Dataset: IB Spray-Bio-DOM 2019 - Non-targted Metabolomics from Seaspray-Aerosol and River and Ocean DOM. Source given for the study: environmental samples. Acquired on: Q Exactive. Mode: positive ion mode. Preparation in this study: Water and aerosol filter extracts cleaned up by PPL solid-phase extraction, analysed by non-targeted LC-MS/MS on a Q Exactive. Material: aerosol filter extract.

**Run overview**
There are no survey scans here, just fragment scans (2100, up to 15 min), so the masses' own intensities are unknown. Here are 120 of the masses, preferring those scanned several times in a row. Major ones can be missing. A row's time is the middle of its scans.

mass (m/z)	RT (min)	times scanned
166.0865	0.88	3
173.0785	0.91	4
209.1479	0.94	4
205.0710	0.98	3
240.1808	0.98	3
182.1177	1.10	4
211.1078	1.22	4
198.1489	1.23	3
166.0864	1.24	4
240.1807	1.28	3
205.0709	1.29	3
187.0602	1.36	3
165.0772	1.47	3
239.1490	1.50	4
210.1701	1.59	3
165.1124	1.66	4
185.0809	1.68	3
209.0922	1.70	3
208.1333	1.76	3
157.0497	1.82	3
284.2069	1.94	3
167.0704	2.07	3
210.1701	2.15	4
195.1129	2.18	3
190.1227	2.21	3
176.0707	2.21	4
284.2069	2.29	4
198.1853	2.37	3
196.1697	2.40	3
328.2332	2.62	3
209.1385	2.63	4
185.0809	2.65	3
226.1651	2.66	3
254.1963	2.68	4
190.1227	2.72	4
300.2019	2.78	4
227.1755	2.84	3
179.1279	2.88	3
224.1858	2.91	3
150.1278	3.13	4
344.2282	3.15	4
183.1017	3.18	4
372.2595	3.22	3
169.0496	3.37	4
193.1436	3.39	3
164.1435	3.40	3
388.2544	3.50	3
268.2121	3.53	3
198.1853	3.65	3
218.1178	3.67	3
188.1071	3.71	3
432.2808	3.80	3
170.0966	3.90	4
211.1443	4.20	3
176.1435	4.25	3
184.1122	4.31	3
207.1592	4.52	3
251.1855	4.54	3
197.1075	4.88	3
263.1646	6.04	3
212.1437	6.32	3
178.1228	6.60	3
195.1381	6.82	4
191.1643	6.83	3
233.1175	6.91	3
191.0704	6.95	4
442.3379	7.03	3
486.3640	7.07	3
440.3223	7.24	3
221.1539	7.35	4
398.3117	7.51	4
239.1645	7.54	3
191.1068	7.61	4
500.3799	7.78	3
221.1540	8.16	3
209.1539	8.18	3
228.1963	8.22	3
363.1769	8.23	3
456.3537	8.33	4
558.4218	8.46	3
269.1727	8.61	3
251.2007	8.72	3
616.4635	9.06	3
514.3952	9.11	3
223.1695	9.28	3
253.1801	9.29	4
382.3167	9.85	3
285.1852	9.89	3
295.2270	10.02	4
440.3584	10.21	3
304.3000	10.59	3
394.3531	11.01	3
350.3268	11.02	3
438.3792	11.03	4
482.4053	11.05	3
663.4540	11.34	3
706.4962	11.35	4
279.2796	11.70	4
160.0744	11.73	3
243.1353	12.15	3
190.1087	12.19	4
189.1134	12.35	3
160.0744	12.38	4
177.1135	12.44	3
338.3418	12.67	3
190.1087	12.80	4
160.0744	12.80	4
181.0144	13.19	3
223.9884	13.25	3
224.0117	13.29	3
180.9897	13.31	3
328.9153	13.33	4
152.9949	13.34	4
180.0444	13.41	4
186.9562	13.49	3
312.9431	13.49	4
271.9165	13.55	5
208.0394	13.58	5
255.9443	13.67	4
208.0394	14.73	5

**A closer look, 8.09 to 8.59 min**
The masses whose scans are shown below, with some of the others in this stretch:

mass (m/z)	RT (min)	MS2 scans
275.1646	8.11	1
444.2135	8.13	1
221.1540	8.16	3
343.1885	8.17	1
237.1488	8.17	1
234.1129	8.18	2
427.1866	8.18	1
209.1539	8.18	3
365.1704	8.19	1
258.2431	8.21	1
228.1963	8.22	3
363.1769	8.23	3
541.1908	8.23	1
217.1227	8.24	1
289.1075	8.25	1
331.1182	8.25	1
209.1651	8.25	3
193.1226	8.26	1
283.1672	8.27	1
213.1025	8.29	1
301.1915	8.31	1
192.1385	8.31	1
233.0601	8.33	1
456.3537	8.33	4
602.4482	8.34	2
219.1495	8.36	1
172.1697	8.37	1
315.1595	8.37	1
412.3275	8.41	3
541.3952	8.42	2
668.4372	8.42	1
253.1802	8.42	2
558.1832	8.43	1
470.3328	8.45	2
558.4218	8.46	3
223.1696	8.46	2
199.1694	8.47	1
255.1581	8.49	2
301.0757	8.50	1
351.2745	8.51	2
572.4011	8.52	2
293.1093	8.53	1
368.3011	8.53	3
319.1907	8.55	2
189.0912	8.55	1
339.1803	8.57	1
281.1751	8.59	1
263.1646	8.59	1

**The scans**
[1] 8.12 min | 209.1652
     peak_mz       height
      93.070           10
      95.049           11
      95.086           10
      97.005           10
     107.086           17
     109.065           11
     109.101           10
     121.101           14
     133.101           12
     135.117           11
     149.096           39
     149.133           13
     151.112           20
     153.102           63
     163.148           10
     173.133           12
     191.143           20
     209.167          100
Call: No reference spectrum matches. No formula scored well. Neutral losses: C4H8 to 153.102. Low-mass fragments fit 163.148 C12H19+, 153.102 C8H13N2O+, 151.112 C10H15O+, 149.133 C11H17+, 149.096 C10H13O+, 135.117 C10H15+, 133.101 C10H13+, 109.101 C8H13+, 109.065 C7H9O+, 107.086 C8H11+, 95.086 C7H11+, 95.049 C6H7O+, 93.070 C7H9+.

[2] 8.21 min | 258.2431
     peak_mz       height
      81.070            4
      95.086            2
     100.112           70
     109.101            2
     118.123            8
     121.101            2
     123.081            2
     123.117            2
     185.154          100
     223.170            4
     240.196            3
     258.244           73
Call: Likely 2-(diethylamino)ethyl nonanoate, CCCCCCCCC(=O)OCCN(CC)CC (C15H31NO2, [M+H]+). Estimated probability 0.78. Likely class: Fatty Acyls.
Ranked candidates for C15H31NO2 [M+H]+:
2-(diethylamino)ethyl nonanoate, CCCCCCCCC(=O)OCCN(CC)CC 0.78
other 0.22
Assigned peaks:
m/z 100.112 C6H14N+ from *CCN(CC)CC
m/z 118.123 C6H16NO+ from *OCCN(CC)CC
m/z 185.154 C11H21O2+ from *CCOC(=O)CCCCCCCC
m/z 258.244 C15H32NO2+ precursor

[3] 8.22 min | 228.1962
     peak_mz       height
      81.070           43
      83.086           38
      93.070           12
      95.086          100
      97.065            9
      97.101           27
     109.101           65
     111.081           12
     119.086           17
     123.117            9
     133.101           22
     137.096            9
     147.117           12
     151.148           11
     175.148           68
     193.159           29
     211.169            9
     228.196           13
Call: Ion formula C13H26NO2+; adduct and structure open. Estimated probability 1.00. Likely class: Fatty Acyls.
Assigned peaks:
m/z 81.070 C6H9+
m/z 83.086 C6H11+
m/z 93.070 C7H9+
m/z 95.086 C7H11+
m/z 97.065 C6H9O+
m/z 97.101 C7H13+
m/z 109.101 C8H13+
m/z 111.081 C7H11O+
m/z 119.086 C9H11+
m/z 123.117 C9H15+
m/z 133.101 C10H13+
m/z 147.117 C11H15+
m/z 151.148 C11H19+ (C2H7NO2 lost)
m/z 175.148 C13H19+ (2 H2O + NH3 lost)
m/z 193.159 C13H21O+ (H2O + NH3 lost)
m/z 211.169 C13H23O2+ (NH3 lost)
m/z 228.196 C13H26NO2+ precursor

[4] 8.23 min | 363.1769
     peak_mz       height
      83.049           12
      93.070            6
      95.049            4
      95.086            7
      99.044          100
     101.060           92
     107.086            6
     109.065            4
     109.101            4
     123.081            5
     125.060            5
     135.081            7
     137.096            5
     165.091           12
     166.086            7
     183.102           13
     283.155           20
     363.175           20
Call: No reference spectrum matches. Candidate ion formulas, none certain: C15H27N2O8+, score 0.31; C16H31N2O3S2+, score 0.14. Low-mass fragments fit 165.091 C10H13O2+, 137.096 C9H13O+, 135.081 C9H11O+, 125.060 C7H9O2+, 123.081 C8H11O+, 107.086 C8H11+, 101.060 C5H9O2+, 99.044 C5H7O2+, 95.086 C7H11+, 93.070 C7H9+, 83.049 C5H7O+.

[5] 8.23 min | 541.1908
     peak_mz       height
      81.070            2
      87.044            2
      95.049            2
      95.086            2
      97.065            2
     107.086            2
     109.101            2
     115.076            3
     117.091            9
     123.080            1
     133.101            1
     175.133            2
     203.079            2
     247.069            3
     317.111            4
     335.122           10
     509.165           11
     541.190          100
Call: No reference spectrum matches. No formula scored well. Neutral losses: CH4O to 509.165. Low-mass fragments fit 133.101 C10H13+, 123.080 C8H11O+, 117.091 C6H13O2+, 115.076 C6H11O2+, 109.101 C8H13+, 107.086 C8H11+, 97.065 C6H9O+, 95.086 C7H11+, 95.049 C6H7O+, 87.044 C4H7O2+, 81.070 C6H9+.

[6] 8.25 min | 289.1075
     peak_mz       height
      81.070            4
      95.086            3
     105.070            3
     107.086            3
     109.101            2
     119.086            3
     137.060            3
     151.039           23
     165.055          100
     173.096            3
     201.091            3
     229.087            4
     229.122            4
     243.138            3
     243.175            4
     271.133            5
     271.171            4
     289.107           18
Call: Ion formula C16H17O5+; adduct and structure open. Estimated probability 1.00.
Assigned peaks:
m/z 151.039 C8H7O3+
m/z 165.055 C9H9O3+
m/z 229.087 C14H13O3+ (C2H4O2 lost)
m/z 289.107 C16H17O5+ precursor

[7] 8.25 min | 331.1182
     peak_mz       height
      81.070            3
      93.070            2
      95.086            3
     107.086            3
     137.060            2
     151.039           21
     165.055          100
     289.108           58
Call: Ion C18H19O6+, likely [M+H]+ of C18H18O6; structure open. Estimated probability 0.96.
Assigned peaks:
m/z 151.039 C8H7O3+
m/z 165.055 C9H9O3+
m/z 289.108 C16H17O5+ (C2H2O lost)

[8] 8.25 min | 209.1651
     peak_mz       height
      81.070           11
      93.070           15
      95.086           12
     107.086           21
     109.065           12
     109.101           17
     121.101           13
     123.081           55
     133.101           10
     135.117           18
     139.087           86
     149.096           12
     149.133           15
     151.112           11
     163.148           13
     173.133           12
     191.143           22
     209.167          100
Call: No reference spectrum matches. Candidate ion formulas, none certain: C12H21N2O+, score 0.65. If C12H21N2O+: assigned product ions: 151.112 C10H15O+, 149.133 C11H17+, 149.096 C10H13O+, 139.087 C7H11N2O+, 135.117 C10H15+, 133.101 C10H13+, 123.081 C8H11O+, 109.101 C8H13+, 109.065 C7H9O+, 107.086 C8H11+, 95.086 C7H11+, 93.070 C7H9+, 81.070 C6H9+.

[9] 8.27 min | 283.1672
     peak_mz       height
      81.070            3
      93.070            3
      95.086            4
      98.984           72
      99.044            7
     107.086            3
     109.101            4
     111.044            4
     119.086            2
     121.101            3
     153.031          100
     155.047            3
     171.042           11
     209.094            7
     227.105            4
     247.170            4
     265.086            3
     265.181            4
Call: Ion C12H28O5P+, likely [M+H]+ of C12H27O5P; structure open. Estimated probability 0.92.
Ranked candidates for C12H27O5P [M+H]+:
dibutyl 3-hydroxybutyl phosphate, CCCCOP(=O)(OCCCC)OCCC(C)O 0.07
CCCCOP(=O)(OCCCC)OCC(O)CC (in silico) 0.04
other 0.89
Assigned peaks:
m/z 95.086 C7H11+
m/z 98.984 H4O4P+
m/z 99.044 C5H7O2+
m/z 153.031 C4H10O4P+
m/z 171.042 C4H12O5P+
m/z 209.094 C8H18O4P+ (C4H10O lost)

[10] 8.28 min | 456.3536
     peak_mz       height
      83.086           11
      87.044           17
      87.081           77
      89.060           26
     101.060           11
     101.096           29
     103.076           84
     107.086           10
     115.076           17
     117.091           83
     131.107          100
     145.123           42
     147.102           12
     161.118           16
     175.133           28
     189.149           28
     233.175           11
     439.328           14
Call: Ion C22H50NO8+, likely [M+NH4]+ of C22H46O8; structure open. Estimated probability 0.97. Likely class: Organooxygen compounds.
Assigned peaks:
m/z 83.086 C6H11+
m/z 87.044 C4H7O2+
m/z 87.081 C5H11O+
m/z 89.060 C4H9O2+
m/z 101.060 C5H9O2+
m/z 101.096 C6H13O+
m/z 103.076 C5H11O2+
m/z 107.086 C8H11+
m/z 115.076 C6H11O2+
m/z 117.091 C6H13O2+
m/z 131.107 C7H15O2+
m/z 145.123 C8H17O2+
m/z 147.102 C7H15O3+
m/z 161.118 C8H17O3+
m/z 175.133 C9H19O3+
m/z 189.149 C10H21O3+
m/z 233.175 C12H25O4+
m/z 439.328 C22H47O8+ (NH3 lost)

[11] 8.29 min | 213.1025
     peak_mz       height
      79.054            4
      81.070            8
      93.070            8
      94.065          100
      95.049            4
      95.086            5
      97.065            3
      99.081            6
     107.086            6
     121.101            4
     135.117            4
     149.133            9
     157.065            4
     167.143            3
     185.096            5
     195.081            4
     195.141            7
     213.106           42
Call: 1,3-Diphenylurea, O=C(Nc1ccccc1)Nc1ccccc1; C13H12N2O, [M+H]+. No standard was run. Estimated probability 0.96. Likely class: Benzene and substituted derivatives.
Ranked candidates for C13H12N2O [M+H]+:
1,3-Diphenylurea, O=C(Nc1ccccc1)Nc1ccccc1 0.96
other 0.04
Assigned peaks:
m/z 79.054 C6H7+ from *c1ccccc1
m/z 81.070 C6H9+
m/z 93.070 C7H9+
m/z 94.065 C6H8N+ from *Nc1ccccc1

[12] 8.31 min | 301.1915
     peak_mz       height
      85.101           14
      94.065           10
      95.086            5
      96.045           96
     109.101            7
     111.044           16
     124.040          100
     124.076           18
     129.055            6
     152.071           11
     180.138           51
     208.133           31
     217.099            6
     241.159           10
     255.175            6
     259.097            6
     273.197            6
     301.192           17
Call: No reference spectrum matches. Candidate ion formulas, none certain: C18H25N2O2+, score 0.64. Top candidate: [M+H]+ of C18H24N2O2. If C18H25N2O2+: assigned ions: 273.197 C17H25N2O+, 241.159 C17H21O+, 208.133 C12H18NO2+, 180.138 C11H18NO+, 152.071 C8H10NO2+, 124.076 C7H10NO+, 124.040 C6H6NO2+, 111.044 C6H7O2+, 109.101 C8H13+, 96.045 C5H6NO+, 95.086 C7H11+, 94.065 C6H8N+, 85.101 C6H13+.

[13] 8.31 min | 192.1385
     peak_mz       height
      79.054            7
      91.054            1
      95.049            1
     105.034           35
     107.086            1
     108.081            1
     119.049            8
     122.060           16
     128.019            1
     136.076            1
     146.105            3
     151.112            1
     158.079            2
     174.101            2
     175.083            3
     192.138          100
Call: Ion C12H18NO+, likely [M+H]+ of C12H17NO; structure open. Estimated probability 0.99.
Ranked candidates for C12H17NO [M+H]+:
N-pentylbenzamide, CCCCCNC(=O)c1ccccc1 0.15
other 0.85
Assigned peaks:
m/z 79.054 C6H7+
m/z 105.034 C7H5O+ (C5H13N lost)
m/z 119.049 C8H7O+ (C4H11N lost)
m/z 122.060 C7H8NO+ (C5H10 lost)
m/z 192.138 C12H18NO+ precursor

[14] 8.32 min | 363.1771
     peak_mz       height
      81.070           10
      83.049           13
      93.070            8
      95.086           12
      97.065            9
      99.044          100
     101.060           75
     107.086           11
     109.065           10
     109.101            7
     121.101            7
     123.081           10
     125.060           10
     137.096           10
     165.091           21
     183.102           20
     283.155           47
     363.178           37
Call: Ion formula probably C18H28NaO6+. Another ion of the same compound would help confirm this. Estimated probability 0.56.
Assigned peaks:
m/z 81.070 C6H9+
m/z 83.049 C5H7O+
m/z 93.070 C7H9+
m/z 95.086 C7H11+
m/z 97.065 C6H9O+
m/z 99.044 C5H7O2+
m/z 101.060 C5H9O2+
m/z 107.086 C8H11+
m/z 109.065 C7H9O+
m/z 109.101 C8H13+
m/z 123.081 C8H11O+
m/z 125.060 C7H9O2+
m/z 137.096 C9H13O+
m/z 165.091 C10H13O2+
m/z 183.102 C10H15O3+
m/z 283.155 C15H23O5+ (C3H5NaO lost)
m/z 363.178 C18H28NaO6+ precursor

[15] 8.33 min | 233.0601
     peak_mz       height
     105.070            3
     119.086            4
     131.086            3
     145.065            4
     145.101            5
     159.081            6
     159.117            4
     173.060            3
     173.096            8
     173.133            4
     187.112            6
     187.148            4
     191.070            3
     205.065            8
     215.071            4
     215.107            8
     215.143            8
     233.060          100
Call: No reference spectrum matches. No formula scored well. Neutral losses: CO to 205.065.

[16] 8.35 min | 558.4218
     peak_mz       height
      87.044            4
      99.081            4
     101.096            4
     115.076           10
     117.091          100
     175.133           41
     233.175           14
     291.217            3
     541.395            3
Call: [M+NH4]+ of C27H56O10; best candidate, uncertain: PPG (9), CC(O)COC(C)COC(C)COC(C)COC(C)COC(C)COC(C)COC(C)COC(C)CO. Estimated probability 0.67.
Ranked candidates for C27H56O10 [M+NH4]+:
PPG (9), CC(O)COC(C)COC(C)COC(C)COC(C)COC(C)COC(C)COC(C)COC(C)CO 0.67
other 0.33
Assigned peaks:
m/z 101.096 C6H13O+
m/z 115.076 C6H11O2+
m/z 117.091 C6H13O2+
m/z 175.133 C9H19O3+
m/z 233.175 C12H25O4+

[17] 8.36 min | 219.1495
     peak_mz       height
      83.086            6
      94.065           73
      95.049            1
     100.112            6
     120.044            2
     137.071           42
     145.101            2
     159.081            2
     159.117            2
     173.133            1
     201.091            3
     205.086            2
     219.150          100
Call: Likely 1-cyclohexyl-3-phenylurea, O=C(Nc1ccccc1)NC1CCCCC1 (C13H18N2O, [M+H]+). Estimated probability 0.77. Likely class: Benzene and substituted derivatives.
Ranked candidates for C13H18N2O [M+H]+:
1-cyclohexyl-3-phenylurea, O=C(Nc1ccccc1)NC1CCCCC1 0.77
other 0.23
Assigned peaks:
m/z 83.086 C6H11+
m/z 94.065 C6H8N+
m/z 100.112 C6H14N+
m/z 137.071 C7H9N2O+ (C6H10 lost)
m/z 219.150 C13H19N2O+ precursor

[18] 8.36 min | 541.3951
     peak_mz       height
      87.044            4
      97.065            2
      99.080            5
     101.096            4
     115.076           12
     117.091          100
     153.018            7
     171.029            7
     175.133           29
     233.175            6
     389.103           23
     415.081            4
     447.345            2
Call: Elutes with scan 16, and the two masses fit one molecule, C27H56O10, as [M+NH4]+ there and [M+H]+ here. [M+H]+ of C27H56O10; best candidate, uncertain: PPG (9), CC(O)COC(C)COC(C)COC(C)COC(C)COC(C)COC(C)COC(C)COC(C)CO. Estimated probability 0.66.
Ranked candidates for C27H56O10 [M+H]+:
PPG (9), CC(O)COC(C)COC(C)COC(C)COC(C)COC(C)COC(C)COC(C)COC(C)CO 0.66
other 0.34
Assigned peaks:
m/z 99.080 C6H11O+
m/z 115.076 C6H11O2+
m/z 117.091 C6H13O2+
m/z 153.018 C7H5O4+
m/z 171.029 C7H7O5+
m/z 175.133 C9H19O3+
m/z 233.175 C12H25O4+

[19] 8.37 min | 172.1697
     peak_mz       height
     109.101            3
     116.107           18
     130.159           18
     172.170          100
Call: Ion C10H22NO+, likely [M+H]+ of C10H21NO; structure open. Estimated probability 0.98.
Ranked candidates for C10H21NO [M+H]+:
N,N-Dibutylacetamide, CCCCN(CCCC)C(C)=O 0.17
other 0.83
Assigned peaks:
m/z 109.101 C8H13+
m/z 116.107 C6H14NO+ (C4H8 lost)
m/z 130.159 C8H20N+ (C2H2O lost)
m/z 172.170 C10H22NO+ precursor

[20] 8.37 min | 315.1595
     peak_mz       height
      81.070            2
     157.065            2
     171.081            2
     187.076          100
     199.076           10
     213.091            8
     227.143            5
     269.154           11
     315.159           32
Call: Ion formula C19H23O4+; adduct and structure open. Estimated probability 1.00. Likely class: Prenol lipids.
Assigned peaks:
m/z 187.076 C12H11O2+
m/z 199.076 C13H11O2+
m/z 213.091 C14H13O2+
m/z 227.143 C16H19O+ (C3H4O3 lost)
m/z 269.154 C18H21O2+ (CH2O2 lost)
m/z 315.159 C19H23O4+ precursor

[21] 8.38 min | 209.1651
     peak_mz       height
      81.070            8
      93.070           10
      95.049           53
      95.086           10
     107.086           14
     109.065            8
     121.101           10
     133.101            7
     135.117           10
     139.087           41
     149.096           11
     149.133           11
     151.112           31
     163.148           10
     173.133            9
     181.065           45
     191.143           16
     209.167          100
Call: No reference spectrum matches. No formula scored well. Low-mass fragments fit 163.148 C12H19+, 151.112 C10H15O+, 149.133 C11H17+, 149.096 C10H13O+, 139.087 C7H11N2O+, 135.117 C10H15+, 133.101 C10H13+, 109.065 C7H9O+, 107.086 C8H11+, 95.086 C7H11+, 95.049 C6H7O+, 93.070 C7H9+, 81.070 C6H9+.

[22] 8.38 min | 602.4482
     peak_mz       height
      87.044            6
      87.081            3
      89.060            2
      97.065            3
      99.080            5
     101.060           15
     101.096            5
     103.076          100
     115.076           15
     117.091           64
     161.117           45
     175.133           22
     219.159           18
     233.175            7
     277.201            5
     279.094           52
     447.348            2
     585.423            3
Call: Ion C29H64NO11+, likely [M+NH4]+ of C29H60O11; structure open. Estimated probability 0.98.
Assigned peaks:
m/z 87.044 C4H7O2+
m/z 99.080 C6H11O+
m/z 101.060 C5H9O2+
m/z 101.096 C6H13O+
m/z 103.076 C5H11O2+
m/z 115.076 C6H11O2+
m/z 117.091 C6H13O2+
m/z 161.117 C8H17O3+
m/z 175.133 C9H19O3+
m/z 219.159 C11H23O4+
m/z 233.175 C12H25O4+
m/z 277.201 C14H29O5+

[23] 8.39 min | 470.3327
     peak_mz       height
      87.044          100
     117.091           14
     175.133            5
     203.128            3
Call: Ion C22H48NO9+, likely [M+NH4]+ of C22H44O9; structure open. Estimated probability 0.97.
Assigned peaks:
m/z 87.044 C4H7O2+
m/z 117.091 C6H13O2+
m/z 175.133 C9H19O3+

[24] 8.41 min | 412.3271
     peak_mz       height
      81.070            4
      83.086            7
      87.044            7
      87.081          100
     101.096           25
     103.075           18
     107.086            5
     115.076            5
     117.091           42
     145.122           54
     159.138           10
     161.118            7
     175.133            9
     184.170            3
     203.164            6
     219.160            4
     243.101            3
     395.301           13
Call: Ion C20H46NO7+, likely [M+NH4]+ of C20H42O7; structure open. Estimated probability 0.97. Likely class: Organooxygen compounds.
Assigned peaks:
m/z 83.086 C6H11+
m/z 87.044 C4H7O2+
m/z 87.081 C5H11O+
m/z 101.096 C6H13O+
m/z 103.075 C5H11O2+
m/z 107.086 C8H11+
m/z 115.076 C6H11O2+
m/z 117.091 C6H13O2+
m/z 145.122 C8H17O2+
m/z 159.138 C9H19O2+
m/z 161.118 C8H17O3+
m/z 175.133 C9H19O3+
m/z 203.164 C11H23O3+
m/z 395.301 C20H43O7+ (NH3 lost)

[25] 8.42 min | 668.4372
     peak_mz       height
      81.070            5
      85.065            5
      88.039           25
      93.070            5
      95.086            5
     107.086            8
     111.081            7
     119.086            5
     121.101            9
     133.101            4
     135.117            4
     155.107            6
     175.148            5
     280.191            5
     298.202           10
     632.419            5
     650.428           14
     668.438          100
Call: Ion formula C36H62NO10+; adduct and structure open. Estimated probability 0.99.
Assigned peaks:
m/z 81.070 C6H9+
m/z 85.065 C5H9O+
m/z 88.039 C3H6NO2+
m/z 93.070 C7H9+
m/z 95.086 C7H11+
m/z 107.086 C8H11+
m/z 111.081 C7H11O+
m/z 119.086 C9H11+
m/z 133.101 C10H13+
m/z 135.117 C10H15+
m/z 155.107 C9H15O2+
m/z 175.148 C13H19+
m/z 280.191 C16H26NO3+
m/z 298.202 C16H28NO4+
m/z 650.428 C36H60NO9+ (H2O lost)
m/z 668.438 C36H62NO10+ precursor

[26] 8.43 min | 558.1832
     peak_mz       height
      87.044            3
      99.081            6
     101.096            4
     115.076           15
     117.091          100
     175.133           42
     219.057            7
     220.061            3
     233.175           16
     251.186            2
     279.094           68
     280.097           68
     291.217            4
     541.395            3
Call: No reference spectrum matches. No formula scored well. Low-mass fragments fit 117.091 C6H13O2+, 115.076 C6H11O2+, 99.081 C6H11O+.

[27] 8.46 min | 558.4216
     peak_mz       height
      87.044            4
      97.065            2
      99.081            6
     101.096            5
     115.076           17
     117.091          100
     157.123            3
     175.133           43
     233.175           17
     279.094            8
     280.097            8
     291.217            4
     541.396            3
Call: [M+NH4]+ of C27H56O10; best candidate, uncertain: PPG (9), CC(O)COC(C)COC(C)COC(C)COC(C)COC(C)COC(C)COC(C)COC(C)CO. Estimated probability 0.67. Likely class: Organooxygen compounds.
Ranked candidates for C27H56O10 [M+NH4]+:
PPG (9), CC(O)COC(C)COC(C)COC(C)COC(C)COC(C)COC(C)COC(C)COC(C)CO 0.67
other 0.33
Assigned peaks:
m/z 99.081 C6H11O+
m/z 101.096 C6H13O+
m/z 115.076 C6H11O2+
m/z 117.091 C6H13O2+
m/z 175.133 C9H19O3+
m/z 233.175 C12H25O4+
m/z 291.217 C15H31O5+

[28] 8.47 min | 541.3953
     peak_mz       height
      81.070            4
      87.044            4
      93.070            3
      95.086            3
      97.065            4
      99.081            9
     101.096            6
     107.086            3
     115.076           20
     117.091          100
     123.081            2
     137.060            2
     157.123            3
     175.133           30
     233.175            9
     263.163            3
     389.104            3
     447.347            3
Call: Comes out with scan 16, and the two masses fit one molecule, C27H56O10, as [M+NH4]+ there and [M+H]+ here. [M+H]+ of C27H56O10; best candidate, uncertain: PPG (9), CC(O)COC(C)COC(C)COC(C)COC(C)COC(C)COC(C)COC(C)COC(C)CO. Estimated probability 0.66.
Ranked candidates for C27H56O10 [M+H]+:
PPG (9), CC(O)COC(C)COC(C)COC(C)COC(C)COC(C)COC(C)COC(C)COC(C)CO 0.66
other 0.34
Assigned peaks:
m/z 81.070 C6H9+
m/z 97.065 C6H9O+
m/z 99.081 C6H11O+
m/z 101.096 C6H13O+
m/z 115.076 C6H11O2+
m/z 117.091 C6H13O2+
m/z 175.133 C9H19O3+
m/z 233.175 C12H25O4+

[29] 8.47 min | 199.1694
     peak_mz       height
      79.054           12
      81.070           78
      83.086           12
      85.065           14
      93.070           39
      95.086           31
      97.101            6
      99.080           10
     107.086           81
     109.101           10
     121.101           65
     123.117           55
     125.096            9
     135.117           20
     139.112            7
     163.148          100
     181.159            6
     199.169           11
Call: Ion formula C12H23O2+; adduct and structure open. Estimated probability 1.00.
Assigned peaks:
m/z 79.054 C6H7+
m/z 81.070 C6H9+
m/z 83.086 C6H11+
m/z 85.065 C5H9O+
m/z 93.070 C7H9+
m/z 95.086 C7H11+
m/z 97.101 C7H13+
m/z 99.080 C6H11O+
m/z 107.086 C8H11+
m/z 109.101 C8H13+ (C4H10O2 lost)
m/z 123.117 C9H15+ (C3H8O2 lost)
m/z 125.096 C8H13O+ (C4H10O lost)
m/z 135.117 C10H15+
m/z 139.112 C9H15O+ (C3H8O lost)
m/z 163.148 C12H19+ (2 H2O lost)
m/z 181.159 C12H21O+ (H2O lost)
m/z 199.169 C12H23O2+ precursor

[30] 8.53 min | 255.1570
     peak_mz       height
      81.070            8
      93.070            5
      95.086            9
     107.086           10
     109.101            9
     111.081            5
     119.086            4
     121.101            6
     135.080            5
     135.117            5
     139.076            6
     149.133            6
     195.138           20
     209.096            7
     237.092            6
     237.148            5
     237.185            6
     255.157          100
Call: Ion C12H24NaO4+, likely [M+Na]+ of C12H24O4; structure open. Estimated probability 0.72.
Assigned peaks:
m/z 81.070 C6H9+
m/z 93.070 C7H9+
m/z 95.086 C7H11+
m/z 107.086 C8H11+
m/z 109.101 C8H13+
m/z 111.081 C7H11O+
m/z 119.086 C9H11+
m/z 135.080 C9H11O+
m/z 135.117 C10H15+
m/z 139.076 C8H11O2+
m/z 149.133 C11H17+
m/z 195.138 C12H19O2+
m/z 255.157 C12H24NaO4+ precursor

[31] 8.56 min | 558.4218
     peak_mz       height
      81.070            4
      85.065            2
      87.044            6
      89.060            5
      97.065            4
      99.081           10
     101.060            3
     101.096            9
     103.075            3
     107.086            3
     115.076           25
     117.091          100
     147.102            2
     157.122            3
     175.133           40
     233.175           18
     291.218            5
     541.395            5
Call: [M+NH4]+ of C27H56O10; best candidate, uncertain: PPG (9), CC(O)COC(C)COC(C)COC(C)COC(C)COC(C)COC(C)COC(C)COC(C)CO. Estimated probability 0.65. Likely class: Organooxygen compounds.
Ranked candidates for C27H56O10 [M+NH4]+:
PPG (9), CC(O)COC(C)COC(C)COC(C)COC(C)COC(C)COC(C)COC(C)COC(C)CO 0.65
other 0.35
Assigned peaks:
m/z 81.070 C6H9+
m/z 87.044 C4H7O2+
m/z 89.060 C4H9O2+
m/z 97.065 C6H9O+
m/z 99.081 C6H11O+
m/z 101.096 C6H13O+
m/z 115.076 C6H11O2+
m/z 117.091 C6H13O2+
m/z 175.133 C9H19O3+
m/z 233.175 C12H25O4+
m/z 291.218 C15H31O5+
m/z 541.395 C27H57O10+ (NH3 lost)

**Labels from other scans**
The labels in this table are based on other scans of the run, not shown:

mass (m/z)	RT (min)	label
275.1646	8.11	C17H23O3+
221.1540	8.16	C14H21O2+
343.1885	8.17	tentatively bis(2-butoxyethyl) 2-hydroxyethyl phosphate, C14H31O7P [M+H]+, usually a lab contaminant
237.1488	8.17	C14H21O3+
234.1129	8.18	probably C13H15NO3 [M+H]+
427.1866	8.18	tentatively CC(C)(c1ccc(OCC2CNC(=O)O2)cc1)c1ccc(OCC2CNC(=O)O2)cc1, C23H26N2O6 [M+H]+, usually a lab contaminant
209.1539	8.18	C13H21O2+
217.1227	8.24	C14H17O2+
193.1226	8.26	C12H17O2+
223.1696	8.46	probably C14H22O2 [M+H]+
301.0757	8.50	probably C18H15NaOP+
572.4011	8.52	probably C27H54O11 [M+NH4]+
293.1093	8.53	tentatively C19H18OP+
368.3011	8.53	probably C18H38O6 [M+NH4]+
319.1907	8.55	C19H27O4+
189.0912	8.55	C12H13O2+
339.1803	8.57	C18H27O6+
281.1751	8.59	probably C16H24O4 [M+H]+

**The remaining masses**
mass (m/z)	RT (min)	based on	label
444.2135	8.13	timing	probably [M+NH4]+ of the molecule that gives 427.1866 (C23H26N2O6), usually a lab contaminant
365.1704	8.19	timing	probably [M+Na]+ of the molecule that gives 343.1885 (tentatively bis(2-butoxyethyl) 2-hydroxyethyl phosphate), usually a lab contaminant
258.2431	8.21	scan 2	likely 2-(diethylamino)ethyl nonanoate, C15H31NO2 [M+H]+
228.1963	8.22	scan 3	C13H26NO2+
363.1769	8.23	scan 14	tentatively C18H28NaO6+
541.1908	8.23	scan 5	unlabelled
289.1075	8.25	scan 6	C16H17O5+
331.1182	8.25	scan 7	probably C18H18O6 [M+H]+
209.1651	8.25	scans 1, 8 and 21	unlabelled
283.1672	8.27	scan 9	probably C12H27O5P [M+H]+
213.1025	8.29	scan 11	1,3-Diphenylurea, C13H12N2O [M+H]+, usually a lab contaminant
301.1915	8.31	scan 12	unlabelled
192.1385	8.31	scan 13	probably C12H17NO [M+H]+
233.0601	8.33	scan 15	unlabelled
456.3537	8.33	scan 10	probably C22H46O8 [M+NH4]+
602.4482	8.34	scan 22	probably C29H60O11 [M+NH4]+
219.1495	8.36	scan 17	likely 1-cyclohexyl-3-phenylurea, C13H18N2O [M+H]+
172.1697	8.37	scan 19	probably C10H21NO [M+H]+
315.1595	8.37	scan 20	C19H23O4+
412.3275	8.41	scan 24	probably C20H42O7 [M+NH4]+
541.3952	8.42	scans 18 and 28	tentatively PPG (9), C27H56O10 [M+H]+, usually a lab contaminant
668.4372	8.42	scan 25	C36H62NO10+
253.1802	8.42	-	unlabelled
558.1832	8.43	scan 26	unlabelled
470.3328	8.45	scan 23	probably C22H44O9 [M+NH4]+
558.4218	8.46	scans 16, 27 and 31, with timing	probably [M+NH4]+ of the molecule that gives 541.3952 (tentatively PPG (9)), usually a lab contaminant
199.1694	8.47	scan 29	C12H23O2+
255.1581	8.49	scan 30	probably C12H24O4 [M+Na]+
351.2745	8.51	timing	probably [M+H]+ of the molecule that gives 368.3011 (C18H38O6)
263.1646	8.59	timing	probably [M+H-H2O]+ of the molecule that gives 281.1751 (C16H24O4)

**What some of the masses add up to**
- At 8.17 min, 2 masses probably come from one molecule, tentatively bis(2-butoxyethyl) 2-hydroxyethyl phosphate (C14H31O7P), usually a lab contaminant: 343.1885 [M+H]+ and 365.1704 [M+Na]+.
- At 8.18 min, 2 masses probably come from one molecule, tentatively CC(C)(c1ccc(OCC2CNC(=O)O2)cc1)c1ccc(OCC2CNC(=O)O2)cc1 (C23H26N2O6), usually a lab contaminant: 427.1866 [M+H]+ and 444.2135 [M+NH4]+.
- At 8.42 min, 2 masses probably come from one molecule, tentatively PPG (9) (C27H56O10), usually a lab contaminant: 541.3952 [M+H]+ and 558.4218 [M+NH4]+.
- At 8.53 min, 2 masses probably come from one molecule, C18H38O6: 368.3011 [M+NH4]+ and 351.2745 [M+H]+.
- At 8.59 min, 2 masses probably come from one molecule, C16H24O4: 281.1751 [M+H]+ and 263.1646 [M+H-H2O]+.